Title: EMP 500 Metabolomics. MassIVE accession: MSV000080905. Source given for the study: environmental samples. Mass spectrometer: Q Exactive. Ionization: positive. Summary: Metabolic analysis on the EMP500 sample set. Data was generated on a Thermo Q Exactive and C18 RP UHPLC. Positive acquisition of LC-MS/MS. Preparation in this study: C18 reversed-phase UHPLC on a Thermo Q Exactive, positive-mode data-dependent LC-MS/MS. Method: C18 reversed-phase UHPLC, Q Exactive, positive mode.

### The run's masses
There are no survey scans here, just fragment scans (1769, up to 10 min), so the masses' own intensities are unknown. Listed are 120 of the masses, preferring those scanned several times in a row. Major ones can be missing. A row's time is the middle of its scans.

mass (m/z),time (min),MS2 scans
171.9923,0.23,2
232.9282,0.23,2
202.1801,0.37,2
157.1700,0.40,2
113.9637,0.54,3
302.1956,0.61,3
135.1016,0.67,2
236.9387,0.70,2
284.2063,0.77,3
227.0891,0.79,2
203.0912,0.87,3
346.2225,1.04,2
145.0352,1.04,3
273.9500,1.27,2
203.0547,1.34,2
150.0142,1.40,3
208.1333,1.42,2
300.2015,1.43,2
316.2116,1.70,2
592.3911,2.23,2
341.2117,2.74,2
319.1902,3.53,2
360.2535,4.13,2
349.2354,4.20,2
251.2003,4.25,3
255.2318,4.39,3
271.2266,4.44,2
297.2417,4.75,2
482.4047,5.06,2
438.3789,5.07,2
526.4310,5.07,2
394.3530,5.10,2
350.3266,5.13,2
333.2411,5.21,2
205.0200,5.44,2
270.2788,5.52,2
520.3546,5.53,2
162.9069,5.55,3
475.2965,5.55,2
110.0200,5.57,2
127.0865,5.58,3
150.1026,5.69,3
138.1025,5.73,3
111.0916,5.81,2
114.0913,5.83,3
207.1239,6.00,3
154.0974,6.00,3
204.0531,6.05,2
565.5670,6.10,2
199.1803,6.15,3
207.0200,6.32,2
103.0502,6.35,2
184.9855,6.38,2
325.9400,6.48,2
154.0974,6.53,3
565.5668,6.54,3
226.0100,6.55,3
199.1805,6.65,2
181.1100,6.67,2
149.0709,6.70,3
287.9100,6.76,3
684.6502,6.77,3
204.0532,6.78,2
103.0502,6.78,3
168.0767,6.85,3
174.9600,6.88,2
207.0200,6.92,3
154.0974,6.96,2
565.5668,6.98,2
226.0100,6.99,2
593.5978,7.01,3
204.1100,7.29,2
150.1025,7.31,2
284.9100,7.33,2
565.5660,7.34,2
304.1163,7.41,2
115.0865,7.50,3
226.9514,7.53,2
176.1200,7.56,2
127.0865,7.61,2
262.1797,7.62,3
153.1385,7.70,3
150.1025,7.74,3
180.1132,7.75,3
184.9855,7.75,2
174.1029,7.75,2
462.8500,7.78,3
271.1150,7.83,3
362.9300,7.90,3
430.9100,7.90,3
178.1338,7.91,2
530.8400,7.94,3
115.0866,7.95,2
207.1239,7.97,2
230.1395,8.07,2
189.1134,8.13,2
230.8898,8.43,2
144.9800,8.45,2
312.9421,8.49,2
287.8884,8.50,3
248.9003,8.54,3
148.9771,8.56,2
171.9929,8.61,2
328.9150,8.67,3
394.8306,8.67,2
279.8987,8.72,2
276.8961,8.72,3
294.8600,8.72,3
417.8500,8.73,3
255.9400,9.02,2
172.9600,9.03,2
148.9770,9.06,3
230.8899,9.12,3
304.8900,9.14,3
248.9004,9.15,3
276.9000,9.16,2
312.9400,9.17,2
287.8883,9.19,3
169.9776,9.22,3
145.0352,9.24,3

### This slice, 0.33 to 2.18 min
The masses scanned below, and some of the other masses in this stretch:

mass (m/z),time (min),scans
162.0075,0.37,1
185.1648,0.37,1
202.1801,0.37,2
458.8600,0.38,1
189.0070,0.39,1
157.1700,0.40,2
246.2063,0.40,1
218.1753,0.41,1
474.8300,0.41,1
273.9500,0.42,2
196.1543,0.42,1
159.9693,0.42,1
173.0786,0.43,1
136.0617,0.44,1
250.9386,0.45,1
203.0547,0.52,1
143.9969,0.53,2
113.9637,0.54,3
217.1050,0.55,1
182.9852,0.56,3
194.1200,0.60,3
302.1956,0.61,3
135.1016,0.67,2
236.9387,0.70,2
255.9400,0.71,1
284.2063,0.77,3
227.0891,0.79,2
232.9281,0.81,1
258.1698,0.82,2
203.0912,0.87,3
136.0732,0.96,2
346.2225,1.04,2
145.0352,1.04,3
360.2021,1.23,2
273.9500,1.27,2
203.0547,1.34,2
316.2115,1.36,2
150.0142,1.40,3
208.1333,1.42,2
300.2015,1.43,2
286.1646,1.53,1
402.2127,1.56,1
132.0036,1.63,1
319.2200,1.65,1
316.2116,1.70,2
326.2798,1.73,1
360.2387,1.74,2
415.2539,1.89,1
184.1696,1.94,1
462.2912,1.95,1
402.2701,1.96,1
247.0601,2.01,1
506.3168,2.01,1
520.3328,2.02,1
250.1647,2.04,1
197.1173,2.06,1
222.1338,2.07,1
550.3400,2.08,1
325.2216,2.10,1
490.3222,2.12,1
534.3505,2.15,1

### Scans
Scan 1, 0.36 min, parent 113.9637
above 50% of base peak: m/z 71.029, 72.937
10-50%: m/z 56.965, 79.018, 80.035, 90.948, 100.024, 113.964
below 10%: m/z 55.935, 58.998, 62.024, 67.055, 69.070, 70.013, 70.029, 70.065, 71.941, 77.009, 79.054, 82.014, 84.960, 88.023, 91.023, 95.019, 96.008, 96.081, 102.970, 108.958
Probably not a sample metabolite as such: iron adduct ion, FeC2H4NO+. This scan alone may not settle the call. Confidence 0.95.

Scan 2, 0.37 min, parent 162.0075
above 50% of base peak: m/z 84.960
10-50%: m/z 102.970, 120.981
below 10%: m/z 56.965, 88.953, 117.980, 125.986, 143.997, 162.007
Reads as inorganic or metal-containing ion. Confidence 0.80.

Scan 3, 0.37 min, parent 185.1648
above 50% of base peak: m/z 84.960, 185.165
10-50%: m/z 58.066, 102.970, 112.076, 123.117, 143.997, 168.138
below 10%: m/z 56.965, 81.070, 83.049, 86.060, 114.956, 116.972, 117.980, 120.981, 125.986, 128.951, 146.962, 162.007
Composition C10H21N2O+; not identified further.

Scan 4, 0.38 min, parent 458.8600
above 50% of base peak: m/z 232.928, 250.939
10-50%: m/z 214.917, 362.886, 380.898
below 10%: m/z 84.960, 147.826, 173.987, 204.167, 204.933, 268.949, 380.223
Reads as inorganic or metal-containing ion. Confidence 0.80.

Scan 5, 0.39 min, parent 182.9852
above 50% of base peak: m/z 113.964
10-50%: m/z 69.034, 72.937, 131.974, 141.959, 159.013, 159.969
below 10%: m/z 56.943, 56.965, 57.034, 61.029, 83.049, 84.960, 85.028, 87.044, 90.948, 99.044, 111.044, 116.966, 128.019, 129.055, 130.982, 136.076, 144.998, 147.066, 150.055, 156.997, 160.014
Reads as inorganic or metal-containing ion. Confidence 0.80.

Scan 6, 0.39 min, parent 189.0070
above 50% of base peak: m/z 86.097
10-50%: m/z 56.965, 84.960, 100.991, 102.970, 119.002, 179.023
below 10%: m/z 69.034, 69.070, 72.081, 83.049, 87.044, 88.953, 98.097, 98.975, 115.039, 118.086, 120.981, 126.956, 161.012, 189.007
Probably not a sample metabolite as such: calcium adduct ion, CaC5H9O5+. This scan alone may not settle the call. Confidence 0.95.

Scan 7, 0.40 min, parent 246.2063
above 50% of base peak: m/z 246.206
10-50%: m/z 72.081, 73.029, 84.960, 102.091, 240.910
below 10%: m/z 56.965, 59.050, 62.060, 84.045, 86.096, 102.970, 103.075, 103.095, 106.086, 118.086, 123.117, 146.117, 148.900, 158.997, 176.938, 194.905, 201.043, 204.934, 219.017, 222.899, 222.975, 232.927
Tentative composition C13H28NO3+. Confidence 0.82.
Peak formulas, by exact mass: 62.060: C2H8NO+ | 72.081: C4H10N+ | 73.029: C3H5O2+ | 84.045: C4H6NO+ | 86.096: C5H12N+ | 102.091: C5H12NO+ | 103.075: C5H11O2+ | 106.086: C4H12NO2+ | 118.086: C5H12NO2+ | 123.117: C9H15+ | 146.117: C7H16NO2+ | 246.206: precursor

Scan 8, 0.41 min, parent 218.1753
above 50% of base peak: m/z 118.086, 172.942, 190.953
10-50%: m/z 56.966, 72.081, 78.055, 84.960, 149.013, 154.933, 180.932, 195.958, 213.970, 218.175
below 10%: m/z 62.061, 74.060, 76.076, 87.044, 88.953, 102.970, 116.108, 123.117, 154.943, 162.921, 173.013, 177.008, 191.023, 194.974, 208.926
Ion C11H24NO3+, likely [M+H]+ of C11H23NO3; structure open. Much of the strong signal is not assigned to this ion.

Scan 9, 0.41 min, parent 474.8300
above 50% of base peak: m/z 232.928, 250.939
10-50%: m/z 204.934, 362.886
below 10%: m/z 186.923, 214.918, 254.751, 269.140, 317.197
Reads as inorganic or metal-containing ion. Confidence 0.80.

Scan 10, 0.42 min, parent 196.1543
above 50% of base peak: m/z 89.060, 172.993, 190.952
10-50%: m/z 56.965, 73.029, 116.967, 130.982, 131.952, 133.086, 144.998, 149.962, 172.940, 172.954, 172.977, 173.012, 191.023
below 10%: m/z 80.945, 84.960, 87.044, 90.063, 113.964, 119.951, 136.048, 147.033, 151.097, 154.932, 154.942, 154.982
[M+NH4]+ of C8H18O4; best candidate, uncertain: 2-[2-(2-Ethoxyethoxy)ethoxy]ethanol, CCOCCOCCOCCO. Much of the strong signal is not assigned to this ion.

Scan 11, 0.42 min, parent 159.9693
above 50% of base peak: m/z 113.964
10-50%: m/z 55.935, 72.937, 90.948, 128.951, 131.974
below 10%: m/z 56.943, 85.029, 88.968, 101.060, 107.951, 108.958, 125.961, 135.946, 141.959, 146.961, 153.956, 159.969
Reads as inorganic or metal-containing ion. Confidence 0.80.

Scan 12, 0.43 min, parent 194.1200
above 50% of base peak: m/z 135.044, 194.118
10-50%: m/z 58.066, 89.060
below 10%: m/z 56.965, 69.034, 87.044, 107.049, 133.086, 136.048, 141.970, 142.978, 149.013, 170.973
Ion C11H16NO2+, likely [M+H]+ of C11H15NO2; structure open. Confidence 0.83.
Structure candidates for C11H15NO2 [M+H]+, most likely first: Butyl 4-aminobenzoate, CCCCOC(=O)c1ccc(N)cc1 20% | pentyl pyridine-4-carboxylate, CCCCCOC(=O)c1ccncc1 4% | not listed 76%
Peak formulas, by exact mass: 58.066: C3H8N+ | 107.049: C7H7O+ (loss of C4H9NO) | 135.044: C8H7O2+ (loss of C3H9N) | 194.118: precursor

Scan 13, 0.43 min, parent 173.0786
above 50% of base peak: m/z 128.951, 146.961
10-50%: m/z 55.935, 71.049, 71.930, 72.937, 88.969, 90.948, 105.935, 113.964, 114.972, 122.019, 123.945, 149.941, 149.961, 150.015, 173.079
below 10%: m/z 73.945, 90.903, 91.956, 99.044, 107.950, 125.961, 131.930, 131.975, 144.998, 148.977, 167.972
Tentative composition C6H14NaO4+. This scan alone may not settle the call. Much of the strong signal is not assigned to this ion.

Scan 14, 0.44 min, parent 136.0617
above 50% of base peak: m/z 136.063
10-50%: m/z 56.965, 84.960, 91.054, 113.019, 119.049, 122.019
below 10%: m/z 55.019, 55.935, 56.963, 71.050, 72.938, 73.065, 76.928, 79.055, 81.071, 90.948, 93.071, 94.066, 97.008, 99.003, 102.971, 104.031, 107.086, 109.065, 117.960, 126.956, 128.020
Tentative composition C5H6N5+.

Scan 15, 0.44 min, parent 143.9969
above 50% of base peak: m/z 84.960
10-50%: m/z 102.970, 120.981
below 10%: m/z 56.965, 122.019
Reads as inorganic or metal-containing ion. Confidence 0.80.

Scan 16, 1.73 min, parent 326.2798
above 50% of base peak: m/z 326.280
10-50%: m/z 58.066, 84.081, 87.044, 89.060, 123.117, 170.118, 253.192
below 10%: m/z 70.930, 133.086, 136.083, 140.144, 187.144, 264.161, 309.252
Ion C18H36N3O2+, likely [M+H]+ of C18H35N3O2; structure open. Confidence 0.94.
Structure candidates for C18H35N3O2 [M+H]+, most likely first: CC1(C)CC(NC(=O)CCCCCCCC(N)=O)CC(C)(C)N1 (in silico) 19% | not listed 81%
Peak formulas, by exact mass: 58.066: C3H8N+ | 84.081: C5H10N+ | 87.044: C4H7O2+ | 123.117: C9H15+ | 140.144: C9H18N+ | 170.118: C9H16NO2+ | 187.144: C9H19N2O2+ | 253.192: C14H25N2O2+ (loss of C4H11N) | 326.280: precursor

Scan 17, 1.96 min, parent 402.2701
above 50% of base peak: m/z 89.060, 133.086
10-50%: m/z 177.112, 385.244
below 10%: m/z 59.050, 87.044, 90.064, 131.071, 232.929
Ion C17H40NO9+, likely [M+NH4]+ of C17H36O9; structure open. Confidence 0.98. Likely class: Organooxygen compounds.
Structure candidates for C17H36O9 [M+NH4]+, most likely first: COCCOCCOCCOCCOCCOCCOCCOCCO 23% | OCCOCCOCCOCCCOCCOCCOCCOCCO (in silico) 6% | OCCOCCOCCCOCCOCCOCCOCCOCCO (in silico) 3% | not listed 68%
Peak formulas, by exact mass: 87.044: C4H7O2+ | 89.060: C4H9O2+ | 133.086: C6H13O3+ | 177.112: C8H17O4+ | 385.244: C17H37O9+ (loss of NH3)

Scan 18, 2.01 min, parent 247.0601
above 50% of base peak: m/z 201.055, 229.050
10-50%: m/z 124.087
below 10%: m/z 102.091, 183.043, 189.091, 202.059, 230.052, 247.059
Ion C13H11O5+, likely [M+H]+ of C13H10O5; structure open. Confidence 0.91.
Peak formulas, by exact mass: 183.043: C12H7O2+ (loss of CH2O2 + H2O) | 201.055: C12H9O3+ (loss of CH2O2) | 229.050: C13H9O4+ (loss of H2O) | 247.059: precursor

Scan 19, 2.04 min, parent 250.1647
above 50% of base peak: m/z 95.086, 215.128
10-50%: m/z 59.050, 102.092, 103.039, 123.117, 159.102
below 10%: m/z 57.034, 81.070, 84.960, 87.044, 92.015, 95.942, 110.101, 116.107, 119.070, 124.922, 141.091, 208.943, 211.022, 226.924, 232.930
Composition C11H24NO5+; not identified further. Confidence 1.00.
Peak formulas, by exact mass: 57.034: C3H5O+ | 59.050: C3H7O+ | 81.070: C6H9+ | 87.044: C4H7O2+ | 95.086: C7H11+ | 103.039: C4H7O3+ | 119.070: C5H11O3+ | 123.117: C9H15+ | 141.091: C8H13O2+ | 159.102: C8H15O3+ (loss of C3H9NO2) | 215.128: C11H19O4+ (loss of H2O + NH3)

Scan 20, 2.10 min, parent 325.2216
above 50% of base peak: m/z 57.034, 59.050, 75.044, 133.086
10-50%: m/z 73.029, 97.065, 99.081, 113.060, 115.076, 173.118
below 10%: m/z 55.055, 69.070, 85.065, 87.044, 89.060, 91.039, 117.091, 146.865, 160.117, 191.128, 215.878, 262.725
Ion C15H33O7+, likely [M+H]+ of C15H32O7; structure open. Confidence 0.94.
Structure candidates for C15H32O7 [M+H]+, most likely first: CC(O)COCC(COCC(C)OCC(C)O)OCC(C)O 12% | CC(O)COC(C)COCC(O)COC(C)COC(C)CO 5% | not listed 83%
Peak formulas, by exact mass: 55.055: C4H7+ | 57.034: C3H5O+ | 59.050: C3H7O+ | 69.070: C5H9+ | 73.029: C3H5O2+ | 75.044: C3H7O2+ | 85.065: C5H9O+ | 87.044: C4H7O2+ | 89.060: C4H9O2+ | 91.039: C3H7O3+ | 97.065: C6H9O+ | 99.081: C6H11O+ | 113.060: C6H9O2+ | 115.076: C6H11O2+ | 117.091: C6H13O2+ | 133.086: C6H13O3+ | 173.118: C9H17O3+ | 191.128: C9H19O4+

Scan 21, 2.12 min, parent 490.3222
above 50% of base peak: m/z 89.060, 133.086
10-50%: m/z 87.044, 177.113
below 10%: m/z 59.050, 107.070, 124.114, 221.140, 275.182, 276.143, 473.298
Ion C21H48NO11+, likely [M+NH4]+ of C21H44O11; structure open. Confidence 0.99.
Peak formulas, by exact mass: 87.044: C4H7O2+ | 89.060: C4H9O2+ | 133.086: C6H13O3+ | 177.113: C8H17O4+ | 473.298: C21H45O11+ (loss of NH3)

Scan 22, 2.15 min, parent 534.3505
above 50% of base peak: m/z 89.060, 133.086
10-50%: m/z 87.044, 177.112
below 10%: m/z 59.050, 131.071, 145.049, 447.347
Ion C23H52NO12+, likely [M+NH4]+ of C23H48O12; structure open. Confidence 0.99. Likely class: Organooxygen compounds.
Peak formulas, by exact mass: 59.050: C3H7O+ | 87.044: C4H7O2+ | 89.060: C4H9O2+ | 131.071: C6H11O3+ | 133.086: C6H13O3+ | 177.112: C8H17O4+

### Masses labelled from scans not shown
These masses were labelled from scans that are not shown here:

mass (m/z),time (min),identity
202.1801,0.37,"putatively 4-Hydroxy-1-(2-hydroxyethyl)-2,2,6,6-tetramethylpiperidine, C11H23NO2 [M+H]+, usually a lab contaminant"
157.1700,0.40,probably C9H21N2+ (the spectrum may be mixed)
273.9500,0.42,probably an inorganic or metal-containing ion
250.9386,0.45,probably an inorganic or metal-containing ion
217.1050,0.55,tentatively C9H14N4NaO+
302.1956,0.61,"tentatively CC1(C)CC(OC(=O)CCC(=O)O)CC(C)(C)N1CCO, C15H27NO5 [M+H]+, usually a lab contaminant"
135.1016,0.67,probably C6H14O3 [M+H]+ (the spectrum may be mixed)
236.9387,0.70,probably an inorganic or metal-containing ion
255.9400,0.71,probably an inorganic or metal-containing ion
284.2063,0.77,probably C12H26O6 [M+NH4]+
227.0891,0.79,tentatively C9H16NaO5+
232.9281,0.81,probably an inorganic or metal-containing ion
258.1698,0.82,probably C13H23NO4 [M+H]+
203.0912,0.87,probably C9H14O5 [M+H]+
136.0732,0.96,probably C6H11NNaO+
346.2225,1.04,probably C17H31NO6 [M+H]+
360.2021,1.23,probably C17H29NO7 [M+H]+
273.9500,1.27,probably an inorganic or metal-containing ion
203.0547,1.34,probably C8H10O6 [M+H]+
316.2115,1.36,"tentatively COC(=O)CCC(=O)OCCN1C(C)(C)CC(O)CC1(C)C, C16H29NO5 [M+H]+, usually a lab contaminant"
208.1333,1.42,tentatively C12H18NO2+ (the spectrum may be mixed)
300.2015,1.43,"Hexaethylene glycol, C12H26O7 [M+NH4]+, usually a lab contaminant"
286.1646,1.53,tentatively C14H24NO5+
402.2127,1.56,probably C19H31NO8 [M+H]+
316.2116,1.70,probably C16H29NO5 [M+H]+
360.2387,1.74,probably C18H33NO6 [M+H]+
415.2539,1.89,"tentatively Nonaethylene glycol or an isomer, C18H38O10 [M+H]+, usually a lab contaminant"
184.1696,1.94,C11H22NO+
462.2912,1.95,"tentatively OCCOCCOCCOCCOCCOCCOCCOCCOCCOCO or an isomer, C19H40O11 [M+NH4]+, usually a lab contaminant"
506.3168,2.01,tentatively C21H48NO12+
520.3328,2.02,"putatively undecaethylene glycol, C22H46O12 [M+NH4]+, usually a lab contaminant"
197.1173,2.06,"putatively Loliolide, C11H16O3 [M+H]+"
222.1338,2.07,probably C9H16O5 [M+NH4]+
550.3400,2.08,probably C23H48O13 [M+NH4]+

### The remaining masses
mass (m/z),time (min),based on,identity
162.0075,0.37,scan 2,probably an inorganic or metal-containing ion
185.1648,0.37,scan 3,probably C10H21N2O+
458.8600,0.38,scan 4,probably an inorganic or metal-containing ion
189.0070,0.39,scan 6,probably a calcium adduct ion
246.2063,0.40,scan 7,tentatively C13H28NO3+
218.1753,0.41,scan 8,probably C11H23NO3 [M+H]+ (the spectrum may be mixed)
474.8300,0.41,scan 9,probably an inorganic or metal-containing ion
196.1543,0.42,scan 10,"tentatively 2-[2-(2-Ethoxyethoxy)ethoxy]ethanol, C8H18O4 [M+NH4]+ (the spectrum may be mixed), usually a lab contaminant"
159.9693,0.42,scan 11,probably an inorganic or metal-containing ion
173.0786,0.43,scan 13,tentatively C6H14NaO4+ (the spectrum may be mixed)
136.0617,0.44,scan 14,tentatively C5H6N5+
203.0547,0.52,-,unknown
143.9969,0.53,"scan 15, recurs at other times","probably an inorganic or metal-containing ion (perhaps background, or a peak's tail)"
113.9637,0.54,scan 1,probably an iron adduct ion
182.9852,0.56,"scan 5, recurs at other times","probably an inorganic or metal-containing ion (perhaps background, or a peak's tail)"
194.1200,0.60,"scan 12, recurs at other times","probably C11H15NO2 [M+H]+ (perhaps background, or a peak's tail)"
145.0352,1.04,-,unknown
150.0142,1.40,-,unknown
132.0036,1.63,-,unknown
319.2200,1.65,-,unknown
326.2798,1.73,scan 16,probably C18H35N3O2 [M+H]+
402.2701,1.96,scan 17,probably C17H36O9 [M+NH4]+
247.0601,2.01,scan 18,probably C13H10O5 [M+H]+
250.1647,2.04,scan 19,C11H24NO5+
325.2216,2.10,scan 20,probably C15H32O7 [M+H]+
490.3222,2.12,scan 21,probably C21H44O11 [M+NH4]+
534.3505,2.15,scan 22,probably C23H48O12 [M+NH4]+